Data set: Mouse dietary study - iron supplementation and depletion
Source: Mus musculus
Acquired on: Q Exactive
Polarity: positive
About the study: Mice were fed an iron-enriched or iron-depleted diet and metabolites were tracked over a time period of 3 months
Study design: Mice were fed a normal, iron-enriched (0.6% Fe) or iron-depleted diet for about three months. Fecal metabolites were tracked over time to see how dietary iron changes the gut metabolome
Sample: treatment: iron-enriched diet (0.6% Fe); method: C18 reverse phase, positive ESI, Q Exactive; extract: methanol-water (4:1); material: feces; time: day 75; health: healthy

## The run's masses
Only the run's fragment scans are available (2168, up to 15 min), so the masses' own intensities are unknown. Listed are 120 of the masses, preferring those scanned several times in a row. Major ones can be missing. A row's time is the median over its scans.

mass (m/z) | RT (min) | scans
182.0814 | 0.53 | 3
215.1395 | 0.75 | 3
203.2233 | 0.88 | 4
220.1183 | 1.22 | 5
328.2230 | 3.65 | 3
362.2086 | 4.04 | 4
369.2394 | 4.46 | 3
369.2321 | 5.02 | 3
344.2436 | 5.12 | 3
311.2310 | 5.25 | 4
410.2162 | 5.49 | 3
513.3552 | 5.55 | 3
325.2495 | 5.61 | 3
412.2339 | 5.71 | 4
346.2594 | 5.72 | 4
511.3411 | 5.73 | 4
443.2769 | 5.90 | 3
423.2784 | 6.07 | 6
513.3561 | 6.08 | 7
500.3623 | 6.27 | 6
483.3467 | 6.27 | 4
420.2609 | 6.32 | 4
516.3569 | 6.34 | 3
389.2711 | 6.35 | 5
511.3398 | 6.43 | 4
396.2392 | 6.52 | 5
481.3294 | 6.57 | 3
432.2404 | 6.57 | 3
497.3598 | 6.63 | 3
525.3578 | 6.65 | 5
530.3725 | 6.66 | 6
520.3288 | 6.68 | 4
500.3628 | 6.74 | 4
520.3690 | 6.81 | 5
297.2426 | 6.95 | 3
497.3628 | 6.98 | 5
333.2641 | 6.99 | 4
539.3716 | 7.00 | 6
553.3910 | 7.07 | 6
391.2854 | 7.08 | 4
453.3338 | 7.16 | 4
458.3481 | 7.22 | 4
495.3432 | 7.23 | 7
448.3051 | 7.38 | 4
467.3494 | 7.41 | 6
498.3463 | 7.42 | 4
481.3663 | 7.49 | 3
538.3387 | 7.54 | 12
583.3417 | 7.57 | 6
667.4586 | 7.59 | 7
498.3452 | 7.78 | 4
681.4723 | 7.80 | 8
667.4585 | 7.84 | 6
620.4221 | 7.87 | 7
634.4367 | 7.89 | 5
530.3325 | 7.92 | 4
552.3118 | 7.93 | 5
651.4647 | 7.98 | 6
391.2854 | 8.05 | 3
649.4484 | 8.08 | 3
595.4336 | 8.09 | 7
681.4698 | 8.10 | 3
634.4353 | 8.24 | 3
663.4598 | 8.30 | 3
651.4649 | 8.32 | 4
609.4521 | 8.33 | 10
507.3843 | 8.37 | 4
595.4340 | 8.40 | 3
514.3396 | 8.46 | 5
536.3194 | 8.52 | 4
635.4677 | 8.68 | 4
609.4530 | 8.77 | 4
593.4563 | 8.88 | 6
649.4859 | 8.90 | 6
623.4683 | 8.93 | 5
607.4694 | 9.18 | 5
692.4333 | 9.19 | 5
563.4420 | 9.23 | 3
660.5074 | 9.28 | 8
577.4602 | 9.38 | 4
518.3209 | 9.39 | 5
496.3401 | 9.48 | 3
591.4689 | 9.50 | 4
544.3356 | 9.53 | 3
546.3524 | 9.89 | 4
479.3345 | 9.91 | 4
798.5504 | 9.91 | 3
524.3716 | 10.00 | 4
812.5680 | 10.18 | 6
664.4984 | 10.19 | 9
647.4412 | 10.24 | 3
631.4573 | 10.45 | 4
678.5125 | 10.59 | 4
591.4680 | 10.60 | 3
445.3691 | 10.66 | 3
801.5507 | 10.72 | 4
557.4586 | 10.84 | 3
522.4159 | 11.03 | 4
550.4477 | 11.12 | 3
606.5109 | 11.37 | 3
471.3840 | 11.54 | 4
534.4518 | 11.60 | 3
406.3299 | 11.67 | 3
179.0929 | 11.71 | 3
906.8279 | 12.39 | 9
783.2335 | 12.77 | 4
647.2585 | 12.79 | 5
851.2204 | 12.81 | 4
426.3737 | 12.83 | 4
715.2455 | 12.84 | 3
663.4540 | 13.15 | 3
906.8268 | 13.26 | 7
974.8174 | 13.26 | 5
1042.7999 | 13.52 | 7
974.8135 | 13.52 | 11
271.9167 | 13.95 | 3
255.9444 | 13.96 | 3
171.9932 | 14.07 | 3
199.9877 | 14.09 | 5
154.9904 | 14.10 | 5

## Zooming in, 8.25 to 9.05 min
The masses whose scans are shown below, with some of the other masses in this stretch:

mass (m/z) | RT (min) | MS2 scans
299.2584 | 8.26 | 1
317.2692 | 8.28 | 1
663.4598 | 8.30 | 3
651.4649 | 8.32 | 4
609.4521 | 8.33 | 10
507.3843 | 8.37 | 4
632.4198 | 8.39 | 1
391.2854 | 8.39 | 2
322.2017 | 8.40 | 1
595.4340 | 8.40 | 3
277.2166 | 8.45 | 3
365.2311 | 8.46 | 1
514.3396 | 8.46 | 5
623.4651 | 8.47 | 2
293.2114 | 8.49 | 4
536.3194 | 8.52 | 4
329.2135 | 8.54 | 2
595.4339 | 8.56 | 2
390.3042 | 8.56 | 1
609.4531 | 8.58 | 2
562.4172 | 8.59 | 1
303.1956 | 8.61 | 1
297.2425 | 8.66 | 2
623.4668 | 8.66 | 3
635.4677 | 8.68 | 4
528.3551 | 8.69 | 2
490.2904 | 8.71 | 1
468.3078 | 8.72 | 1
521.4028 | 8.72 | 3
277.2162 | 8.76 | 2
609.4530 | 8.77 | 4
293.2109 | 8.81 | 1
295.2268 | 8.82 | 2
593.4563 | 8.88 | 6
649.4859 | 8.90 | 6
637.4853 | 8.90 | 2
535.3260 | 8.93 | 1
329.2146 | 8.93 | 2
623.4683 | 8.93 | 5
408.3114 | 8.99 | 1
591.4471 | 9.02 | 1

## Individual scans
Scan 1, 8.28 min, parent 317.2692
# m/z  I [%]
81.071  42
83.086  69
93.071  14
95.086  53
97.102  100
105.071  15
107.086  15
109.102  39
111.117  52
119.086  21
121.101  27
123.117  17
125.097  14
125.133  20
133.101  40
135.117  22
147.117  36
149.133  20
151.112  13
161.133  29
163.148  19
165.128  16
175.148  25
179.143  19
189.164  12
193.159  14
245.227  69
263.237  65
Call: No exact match. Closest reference: 8-hydroxy-8-(3-octyloxiran-2-yl)octanoic acid, CCCCCCCCC1OC1C(O)CCCCCCC(=O)O ([M+H]+ 315.2530), shifted by +2.0157 (+H2). So [M+H]+ of C18H36O4. The formula is firmer than the structure.
Peaks:
m/z 81.071 C6H9+
m/z 83.086 C6H11+
m/z 93.071 C7H9+
m/z 95.086 C7H11+
m/z 97.102 C7H13+
m/z 105.071 C8H9+
m/z 107.086 C8H11+
m/z 109.102 C8H13+
m/z 111.117 C8H15+
m/z 119.086 C9H11+
m/z 121.101 C9H13+
m/z 123.117 C9H15+
m/z 125.097 C8H13O+
m/z 125.133 C9H17+
m/z 133.101 C10H13+
m/z 135.117 C10H15+
m/z 147.117 C11H15+
m/z 149.133 C11H17+
m/z 151.112 C10H15O+
m/z 161.133 C12H17+
m/z 163.148 C12H19+
m/z 165.128 C11H17O+
m/z 245.227 C18H29+
m/z 263.237 C18H31O+ (3 H2O lost)

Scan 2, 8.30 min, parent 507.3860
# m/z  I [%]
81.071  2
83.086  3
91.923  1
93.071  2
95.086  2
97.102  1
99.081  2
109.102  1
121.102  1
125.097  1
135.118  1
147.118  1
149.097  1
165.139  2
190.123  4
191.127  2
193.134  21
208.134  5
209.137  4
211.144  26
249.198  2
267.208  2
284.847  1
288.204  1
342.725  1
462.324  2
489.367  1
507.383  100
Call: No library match. Formula: undetermined. Low-mass fragments fit 165.139 C10H17N2+, 99.081 C6H11O+, 95.086 C7H11+, 93.071 C7H9+, 83.086 C6H11+, 81.071 C6H9+.

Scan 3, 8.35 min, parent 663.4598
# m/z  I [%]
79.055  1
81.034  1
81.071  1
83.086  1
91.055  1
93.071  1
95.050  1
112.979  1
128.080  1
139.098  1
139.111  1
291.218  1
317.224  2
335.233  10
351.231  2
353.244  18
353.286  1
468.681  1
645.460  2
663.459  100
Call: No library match. Formula: undetermined. Low-mass fragments fit 93.071 C7H9+, 83.086 C6H11+, 81.071 C6H9+, 79.055 C6H7+.

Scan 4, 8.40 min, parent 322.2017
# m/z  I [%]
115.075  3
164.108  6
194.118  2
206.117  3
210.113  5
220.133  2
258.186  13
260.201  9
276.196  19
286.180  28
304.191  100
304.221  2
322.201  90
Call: Ion C18H28NO4+, likely [M+H]+ of C18H27NO4; structure open. (p = 0.99).
Peaks:
m/z 164.108 C10H14NO+
m/z 210.113 C11H16NO3+
m/z 258.186 C17H24NO+ (CH2O2 + H2O lost)
m/z 260.201 C17H26NO+ (CH2O3 lost)
m/z 276.196 C17H26NO2+ (CH2O2 lost)
m/z 286.180 C18H24NO2+ (2 H2O lost)
m/z 304.191 C18H26NO3+ (H2O lost)
m/z 322.201 C18H28NO4+ precursor

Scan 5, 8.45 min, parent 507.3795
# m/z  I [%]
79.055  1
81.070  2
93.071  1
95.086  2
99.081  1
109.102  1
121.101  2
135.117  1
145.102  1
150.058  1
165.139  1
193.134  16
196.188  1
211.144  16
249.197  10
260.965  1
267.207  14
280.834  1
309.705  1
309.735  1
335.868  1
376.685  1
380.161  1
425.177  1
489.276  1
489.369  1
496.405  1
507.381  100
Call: Formula only (level 4): C29H50N2O5, [M+H]+.
Peaks:
m/z 79.055 C6H7+
m/z 81.070 C6H9+
m/z 93.071 C7H9+
m/z 95.086 C7H11+
m/z 99.081 C6H11O+
m/z 109.102 C8H13+
m/z 121.101 C9H13+
m/z 135.117 C10H15+
m/z 145.102 C11H13+
m/z 165.139 C10H17N2+
m/z 193.134 C11H17N2O+
m/z 211.144 C11H19N2O2+
m/z 249.197 C15H25N2O+
m/z 267.207 C15H27N2O2+
m/z 489.369 C29H49N2O4+ (H2O lost)
m/z 507.381 C29H51N2O5+ precursor

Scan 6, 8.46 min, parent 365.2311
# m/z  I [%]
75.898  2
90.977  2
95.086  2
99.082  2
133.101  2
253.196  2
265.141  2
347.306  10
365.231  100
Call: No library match. Formula: undetermined. Low-mass fragments fit 133.101 C10H13+, 99.082 C6H11O+, 95.086 C7H11+.

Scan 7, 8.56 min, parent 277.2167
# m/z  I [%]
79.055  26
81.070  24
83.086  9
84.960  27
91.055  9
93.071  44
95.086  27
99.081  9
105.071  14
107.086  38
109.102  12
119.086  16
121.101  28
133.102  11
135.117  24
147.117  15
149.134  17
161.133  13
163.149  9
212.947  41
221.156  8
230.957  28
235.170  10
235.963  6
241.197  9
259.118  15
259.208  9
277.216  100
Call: The ion is C18H29O2+. (p = 1.00).
Peaks:
m/z 79.055 C6H7+
m/z 81.070 C6H9+
m/z 83.086 C6H11+
m/z 91.055 C7H7+
m/z 93.071 C7H9+
m/z 95.086 C7H11+
m/z 99.081 C6H11O+
m/z 105.071 C8H9+
m/z 107.086 C8H11+
m/z 109.102 C8H13+
m/z 119.086 C9H11+
m/z 121.101 C9H13+
m/z 133.102 C10H13+
m/z 135.117 C10H15+
m/z 147.117 C11H15+
m/z 149.134 C11H17+
m/z 161.133 C12H17+
m/z 163.149 C12H19+
m/z 235.170 C15H23O2+ (C3H6 lost)
m/z 241.197 C18H25+ (2 H2O lost)
m/z 259.208 C18H27O+ (H2O lost)
m/z 277.216 C18H29O2+ precursor

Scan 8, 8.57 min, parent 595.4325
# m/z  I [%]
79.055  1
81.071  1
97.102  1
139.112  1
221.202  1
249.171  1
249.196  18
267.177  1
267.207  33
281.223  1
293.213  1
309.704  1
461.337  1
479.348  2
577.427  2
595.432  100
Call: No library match. Ranked ion formulas (unconfirmed): C33H59N2O7+, score 0.45.

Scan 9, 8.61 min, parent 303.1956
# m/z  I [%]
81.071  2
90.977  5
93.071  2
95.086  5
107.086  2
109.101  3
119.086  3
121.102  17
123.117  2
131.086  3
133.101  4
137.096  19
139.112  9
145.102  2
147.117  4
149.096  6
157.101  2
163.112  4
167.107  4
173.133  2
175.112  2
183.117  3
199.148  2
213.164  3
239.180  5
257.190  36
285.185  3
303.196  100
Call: Ion C19H27O3+, likely [M+H]+ of C19H26O3; structure open. (p = 0.80). Class: Prenol lipids.
Chance of each structure for C19H26O3 [M+H]+:
0.14 CC1(C(=O)O)CCCC2(C)C3=CCC4CC3(CCC12)CC4=O
0.10 CC12CCCC3(COC1=O)C1CCC4CC1(CCC23)CC4=O
0.05 CC12CCCC3(OC1=O)C2CCC12CC(=O)C(CCC13C)C2
0.71 none of these
Peaks:
m/z 81.071 C6H9+
m/z 93.071 C7H9+
m/z 95.086 C7H11+
m/z 107.086 C8H11+
m/z 109.101 C8H13+
m/z 119.086 C9H11+
m/z 121.102 C9H13+
m/z 123.117 C9H15+
m/z 131.086 C10H11+
m/z 133.101 C10H13+
m/z 137.096 C9H13O+
m/z 139.112 C9H15O+
m/z 145.102 C11H13+
m/z 147.117 C11H15+
m/z 149.096 C10H13O+
m/z 157.101 C12H13+
m/z 163.112 C11H15O+
m/z 167.107 C10H15O2+
m/z 173.133 C13H17+
m/z 175.112 C12H15O+
m/z 183.117 C14H15+
m/z 213.164 C16H21+ (C3H6O3 lost)
m/z 239.180 C18H23+ (CH2O2 + H2O lost)
m/z 257.190 C18H25O+ (CH2O2 lost)
m/z 285.185 C19H25O2+ (H2O lost)
m/z 303.196 C19H27O3+ precursor

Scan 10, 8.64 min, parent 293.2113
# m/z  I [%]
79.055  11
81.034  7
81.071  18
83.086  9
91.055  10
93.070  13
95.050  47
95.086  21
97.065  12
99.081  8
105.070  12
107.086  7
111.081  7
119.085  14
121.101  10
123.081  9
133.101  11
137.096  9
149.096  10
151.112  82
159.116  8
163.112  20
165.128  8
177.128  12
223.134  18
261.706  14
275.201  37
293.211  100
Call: The ion is C18H29O3+. (p = 1.00).
Peaks:
m/z 79.055 C6H7+
m/z 81.034 C5H5O+
m/z 81.071 C6H9+
m/z 83.086 C6H11+
m/z 91.055 C7H7+
m/z 93.070 C7H9+
m/z 95.050 C6H7O+
m/z 95.086 C7H11+
m/z 97.065 C6H9O+
m/z 99.081 C6H11O+
m/z 105.070 C8H9+
m/z 107.086 C8H11+
m/z 111.081 C7H11O+
m/z 119.085 C9H11+
m/z 121.101 C9H13+
m/z 123.081 C8H11O+
m/z 133.101 C10H13+
m/z 137.096 C9H13O+
m/z 149.096 C10H13O+
m/z 151.112 C10H15O+
m/z 163.112 C11H15O+
m/z 165.128 C11H17O+
m/z 177.128 C12H17O+
m/z 223.134 C13H19O3+ (C5H10 lost)
m/z 275.201 C18H27O2+ (H2O lost)
m/z 293.211 C18H29O3+ precursor

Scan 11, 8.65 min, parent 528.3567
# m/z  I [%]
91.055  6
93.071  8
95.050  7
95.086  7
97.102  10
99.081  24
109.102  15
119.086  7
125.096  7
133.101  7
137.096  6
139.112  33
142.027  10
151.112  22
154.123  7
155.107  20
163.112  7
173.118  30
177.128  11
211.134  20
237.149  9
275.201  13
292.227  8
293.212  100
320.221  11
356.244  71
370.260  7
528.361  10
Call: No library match. Formula: undetermined. Low-mass fragments fit 163.112 C11H15O+, 133.101 C10H13+, 125.096 C8H13O+, 119.086 C9H11+, 109.102 C8H13+, 99.081 C6H11O+, 97.102 C7H13+, 95.086 C7H11+, 95.050 C6H7O+, 93.071 C7H9+, 91.055 C7H7+.

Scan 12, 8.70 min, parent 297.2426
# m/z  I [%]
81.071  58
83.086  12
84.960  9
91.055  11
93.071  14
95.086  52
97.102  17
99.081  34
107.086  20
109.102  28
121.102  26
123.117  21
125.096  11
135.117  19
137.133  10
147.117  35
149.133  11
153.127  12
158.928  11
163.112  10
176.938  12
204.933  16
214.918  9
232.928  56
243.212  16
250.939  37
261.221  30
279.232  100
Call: The ion is C18H33O3+. (p = 1.00).
Peaks:
m/z 81.071 C6H9+
m/z 83.086 C6H11+
m/z 91.055 C7H7+
m/z 93.071 C7H9+
m/z 95.086 C7H11+
m/z 97.102 C7H13+
m/z 99.081 C6H11O+
m/z 107.086 C8H11+
m/z 109.102 C8H13+
m/z 121.102 C9H13+
m/z 123.117 C9H15+
m/z 125.096 C8H13O+
m/z 135.117 C10H15+
m/z 137.133 C10H17+
m/z 147.117 C11H15+
m/z 149.133 C11H17+
m/z 153.127 C10H17O+
m/z 163.112 C11H15O+
m/z 243.212 C18H27+ (3 H2O lost)
m/z 261.221 C18H29O+ (2 H2O lost)
m/z 279.232 C18H31O2+ (H2O lost)

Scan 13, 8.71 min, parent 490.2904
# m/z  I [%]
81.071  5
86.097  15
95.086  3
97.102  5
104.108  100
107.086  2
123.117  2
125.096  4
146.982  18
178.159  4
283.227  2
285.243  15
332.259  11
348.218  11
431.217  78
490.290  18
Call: C22H46NO7P, seen as [M+Na]+: LPC 14:0. (lysophosphatidylcholine).
Peaks:
m/z 86.097 C5H12N+
m/z 104.108 C5H14NO+
m/z 146.982 C2H5NaO4P+
m/z 285.243 C17H33O3+
m/z 431.217 C19H37NaO7P+ (C3H9N lost)
m/z 490.290 C22H46NNaO7P+ precursor

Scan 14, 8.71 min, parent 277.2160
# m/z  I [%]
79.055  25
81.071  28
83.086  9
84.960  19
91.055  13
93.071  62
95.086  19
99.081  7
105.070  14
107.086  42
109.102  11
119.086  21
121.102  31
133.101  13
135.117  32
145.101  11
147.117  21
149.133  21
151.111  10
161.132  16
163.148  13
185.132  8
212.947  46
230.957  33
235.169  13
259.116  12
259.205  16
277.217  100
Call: The ion is C18H29O2+. (p = 1.00).
Peaks:
m/z 79.055 C6H7+
m/z 81.071 C6H9+
m/z 83.086 C6H11+
m/z 91.055 C7H7+
m/z 93.071 C7H9+
m/z 95.086 C7H11+
m/z 99.081 C6H11O+
m/z 105.070 C8H9+
m/z 107.086 C8H11+
m/z 109.102 C8H13+
m/z 119.086 C9H11+
m/z 121.102 C9H13+
m/z 133.101 C10H13+
m/z 135.117 C10H15+
m/z 145.101 C11H13+
m/z 147.117 C11H15+
m/z 149.133 C11H17+
m/z 161.132 C12H17+
m/z 163.148 C12H19+
m/z 235.169 C15H23O2+ (C3H6 lost)
m/z 277.217 C18H29O2+ precursor

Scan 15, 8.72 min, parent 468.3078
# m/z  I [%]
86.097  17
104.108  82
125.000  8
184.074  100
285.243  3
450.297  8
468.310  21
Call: Comes out with scan 13, and the two masses fit one molecule, C22H46NO7P, as [M+Na]+ there and [M+H]+ here. Level 3: LPC 14:0 | C22H46NO7P | [M+H]+. The spectrum gives chain length, not branching or attachment site.
Peaks:
m/z 86.097 C5H12N+
m/z 104.108 C5H14NO+
m/z 125.000 C2H6O4P+
m/z 184.074 C5H15NO4P+
m/z 468.310 C22H47NO7P+ precursor

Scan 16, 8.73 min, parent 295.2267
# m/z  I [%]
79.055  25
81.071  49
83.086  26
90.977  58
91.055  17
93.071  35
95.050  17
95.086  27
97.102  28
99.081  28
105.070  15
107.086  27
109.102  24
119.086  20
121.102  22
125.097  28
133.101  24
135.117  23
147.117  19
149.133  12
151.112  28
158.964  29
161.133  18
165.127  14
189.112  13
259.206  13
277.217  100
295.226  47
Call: The ion is C18H31O3+. (p = 1.00).
Peaks:
m/z 79.055 C6H7+
m/z 81.071 C6H9+
m/z 83.086 C6H11+
m/z 91.055 C7H7+
m/z 93.071 C7H9+
m/z 95.050 C6H7O+
m/z 95.086 C7H11+
m/z 97.102 C7H13+
m/z 99.081 C6H11O+
m/z 105.070 C8H9+
m/z 107.086 C8H11+
m/z 109.102 C8H13+
m/z 119.086 C9H11+
m/z 121.102 C9H13+
m/z 125.097 C8H13O+
m/z 133.101 C10H13+
m/z 135.117 C10H15+
m/z 147.117 C11H15+
m/z 149.133 C11H17+
m/z 151.112 C10H15O+
m/z 161.133 C12H17+
m/z 165.127 C11H17O+
m/z 259.206 C18H27O+ (2 H2O lost)
m/z 277.217 C18H29O2+ (H2O lost)
m/z 295.226 C18H31O3+ precursor

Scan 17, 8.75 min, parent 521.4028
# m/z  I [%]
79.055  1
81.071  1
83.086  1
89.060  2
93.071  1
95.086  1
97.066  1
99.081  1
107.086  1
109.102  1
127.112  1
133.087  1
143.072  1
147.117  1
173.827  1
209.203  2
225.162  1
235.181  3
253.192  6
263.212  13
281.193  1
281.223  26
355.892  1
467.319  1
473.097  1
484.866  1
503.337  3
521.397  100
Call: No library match. Formula: undetermined. Low-mass fragments fit 133.087 C6H13O3+, 89.060 C4H9O2+, 81.071 C6H9+.

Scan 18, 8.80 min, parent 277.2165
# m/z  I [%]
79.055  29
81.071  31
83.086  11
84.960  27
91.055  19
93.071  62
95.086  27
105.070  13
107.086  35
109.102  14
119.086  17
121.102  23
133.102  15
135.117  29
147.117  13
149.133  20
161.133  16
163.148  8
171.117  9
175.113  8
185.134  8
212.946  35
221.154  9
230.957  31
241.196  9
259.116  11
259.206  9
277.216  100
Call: The ion is C18H29O2+. (p = 1.00).
Peaks:
m/z 79.055 C6H7+
m/z 81.071 C6H9+
m/z 83.086 C6H11+
m/z 91.055 C7H7+
m/z 93.071 C7H9+
m/z 95.086 C7H11+
m/z 105.070 C8H9+
m/z 107.086 C8H11+
m/z 109.102 C8H13+
m/z 119.086 C9H11+
m/z 121.102 C9H13+
m/z 133.102 C10H13+
m/z 135.117 C10H15+
m/z 147.117 C11H15+
m/z 149.133 C11H17+
m/z 161.133 C12H17+
m/z 163.148 C12H19+
m/z 175.113 C12H15O+
m/z 221.154 C14H21O2+ (C4H8 lost)
m/z 241.196 C18H25+ (2 H2O lost)
m/z 259.206 C18H27O+ (H2O lost)
m/z 277.216 C18H29O2+ precursor

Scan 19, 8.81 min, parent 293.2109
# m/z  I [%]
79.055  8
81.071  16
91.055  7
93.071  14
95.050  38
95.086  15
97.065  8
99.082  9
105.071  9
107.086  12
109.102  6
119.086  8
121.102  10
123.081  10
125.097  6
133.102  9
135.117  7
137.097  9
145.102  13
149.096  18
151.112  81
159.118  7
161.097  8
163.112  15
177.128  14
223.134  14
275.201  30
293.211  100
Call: The ion is C18H29O3+. (p = 1.00).
Peaks:
m/z 79.055 C6H7+
m/z 81.071 C6H9+
m/z 91.055 C7H7+
m/z 93.071 C7H9+
m/z 95.050 C6H7O+
m/z 95.086 C7H11+
m/z 97.065 C6H9O+
m/z 99.082 C6H11O+
m/z 105.071 C8H9+
m/z 107.086 C8H11+
m/z 109.102 C8H13+
m/z 119.086 C9H11+
m/z 121.102 C9H13+
m/z 123.081 C8H11O+
m/z 125.097 C8H13O+
m/z 133.102 C10H13+
m/z 135.117 C10H15+
m/z 137.097 C9H13O+
m/z 145.102 C11H13+
m/z 151.112 C10H15O+
m/z 159.118 C12H15+
m/z 161.097 C11H13O+
m/z 163.112 C11H15O+
m/z 177.128 C12H17O+
m/z 223.134 C13H19O3+ (C5H10 lost)
m/z 275.201 C18H27O2+ (H2O lost)
m/z 293.211 C18H29O3+ precursor

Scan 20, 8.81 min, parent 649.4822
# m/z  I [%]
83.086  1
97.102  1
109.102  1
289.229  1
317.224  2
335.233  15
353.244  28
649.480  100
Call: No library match. Ranked ion formulas (unconfirmed): C34H69N2O7S+, score 0.64. Assuming C34H69N2O7S+: assigned ions: 353.244 C19H33N2O4+, 335.233 C19H31N2O3+, 317.224 C19H29N2O2+.

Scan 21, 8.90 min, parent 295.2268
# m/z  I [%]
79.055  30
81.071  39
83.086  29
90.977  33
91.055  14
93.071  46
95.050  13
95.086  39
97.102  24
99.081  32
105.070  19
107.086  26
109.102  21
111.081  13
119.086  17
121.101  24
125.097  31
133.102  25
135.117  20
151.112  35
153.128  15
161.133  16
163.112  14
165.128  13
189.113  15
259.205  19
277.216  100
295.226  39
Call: The ion is C18H31O3+. (p = 1.00).
Peaks:
m/z 79.055 C6H7+
m/z 81.071 C6H9+
m/z 83.086 C6H11+
m/z 91.055 C7H7+
m/z 93.071 C7H9+
m/z 95.050 C6H7O+
m/z 95.086 C7H11+
m/z 97.102 C7H13+
m/z 99.081 C6H11O+
m/z 105.070 C8H9+
m/z 107.086 C8H11+
m/z 109.102 C8H13+
m/z 111.081 C7H11O+
m/z 119.086 C9H11+
m/z 121.101 C9H13+
m/z 125.097 C8H13O+
m/z 133.102 C10H13+
m/z 135.117 C10H15+
m/z 151.112 C10H15O+
m/z 153.128 C10H17O+
m/z 161.133 C12H17+
m/z 163.112 C11H15O+
m/z 165.128 C11H17O+
m/z 277.216 C18H29O2+ (H2O lost)
m/z 295.226 C18H31O3+ precursor

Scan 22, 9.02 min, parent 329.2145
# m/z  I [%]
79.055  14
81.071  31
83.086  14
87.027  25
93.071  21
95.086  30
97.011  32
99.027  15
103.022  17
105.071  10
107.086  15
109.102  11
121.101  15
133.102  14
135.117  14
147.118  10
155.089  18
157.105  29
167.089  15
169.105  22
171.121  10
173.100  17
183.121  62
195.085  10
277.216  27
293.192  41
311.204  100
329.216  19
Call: The ion is C18H33O3S+. (p = 0.91).
Peaks:
m/z 79.055 C6H7+
m/z 81.071 C6H9+
m/z 83.086 C6H11+
m/z 87.027 C4H7S+
m/z 93.071 C7H9+
m/z 95.086 C7H11+
m/z 97.011 C5H5S+
m/z 99.027 C5H7S+
m/z 103.022 C4H7OS+
m/z 105.071 C8H9+
m/z 107.086 C8H11+
m/z 109.102 C8H13+
m/z 121.101 C9H13+
m/z 133.102 C10H13+
m/z 135.117 C10H15+
m/z 147.118 C11H15+
m/z 155.089 C9H15S+
m/z 157.105 C9H17S+
m/z 167.089 C10H15S+
m/z 169.105 C10H17S+
m/z 171.121 C10H19S+
m/z 173.100 C9H17OS+
m/z 183.121 C11H19S+
m/z 277.216 C18H29O2+
m/z 311.204 C18H31O2S+ (H2O lost)
m/z 329.216 C18H33O3S+ precursor

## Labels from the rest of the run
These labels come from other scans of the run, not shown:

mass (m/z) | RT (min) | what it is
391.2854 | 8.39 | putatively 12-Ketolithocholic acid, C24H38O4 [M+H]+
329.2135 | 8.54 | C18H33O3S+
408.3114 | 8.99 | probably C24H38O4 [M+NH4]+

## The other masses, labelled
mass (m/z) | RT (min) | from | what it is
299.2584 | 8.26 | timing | probably [M+H-H2O]+ of the molecule that gives 317.2692 (C18H36O4)
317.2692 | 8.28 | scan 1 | probably C18H36O4 [M+H]+
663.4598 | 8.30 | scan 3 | no label
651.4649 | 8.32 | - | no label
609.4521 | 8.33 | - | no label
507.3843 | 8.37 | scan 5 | probably C29H50N2O5 [M+H]+
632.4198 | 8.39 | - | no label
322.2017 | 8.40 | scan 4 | probably C18H27NO4 [M+H]+
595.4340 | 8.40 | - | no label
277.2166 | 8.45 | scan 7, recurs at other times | C18H29O2+ (perhaps background, or a peak's tail)
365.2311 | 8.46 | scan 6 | no label
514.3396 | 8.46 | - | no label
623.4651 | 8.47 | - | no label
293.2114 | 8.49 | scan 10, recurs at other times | C18H29O3+ (perhaps background, or a peak's tail)
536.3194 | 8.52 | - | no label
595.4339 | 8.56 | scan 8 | no label
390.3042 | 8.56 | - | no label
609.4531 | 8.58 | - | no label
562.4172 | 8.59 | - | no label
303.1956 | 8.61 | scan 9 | probably C19H26O3 [M+H]+
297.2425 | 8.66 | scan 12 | C18H33O3+
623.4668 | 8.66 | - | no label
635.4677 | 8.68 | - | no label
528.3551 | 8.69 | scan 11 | no label
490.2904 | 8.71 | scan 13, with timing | probably [M+Na]+ of the molecule that gives 468.3078 (LPC 14:0)
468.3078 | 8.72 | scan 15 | LPC 14:0, C22H46NO7P [M+H]+
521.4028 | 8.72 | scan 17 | no label
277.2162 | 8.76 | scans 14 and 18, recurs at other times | C18H29O2+ (perhaps background, or a peak's tail)
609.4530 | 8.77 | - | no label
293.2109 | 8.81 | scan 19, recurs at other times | C18H29O3+ (perhaps background, or a peak's tail)
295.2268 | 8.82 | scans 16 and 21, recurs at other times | C18H31O3+ (perhaps background, or a peak's tail)
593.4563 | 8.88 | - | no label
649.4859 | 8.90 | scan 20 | no label
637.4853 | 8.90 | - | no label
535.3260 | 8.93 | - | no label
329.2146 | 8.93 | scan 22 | C18H33O3S+
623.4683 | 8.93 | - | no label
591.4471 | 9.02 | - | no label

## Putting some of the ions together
- At 8.28 min, 2 masses probably come from one molecule, C18H36O4: 317.2692 [M+H]+ and 299.2584 [M+H-H2O]+.
- At 8.72 min, 2 masses probably come from one molecule, LPC 14:0 (C22H46NO7P): 468.3078 [M+H]+ and 490.2904 [M+Na]+.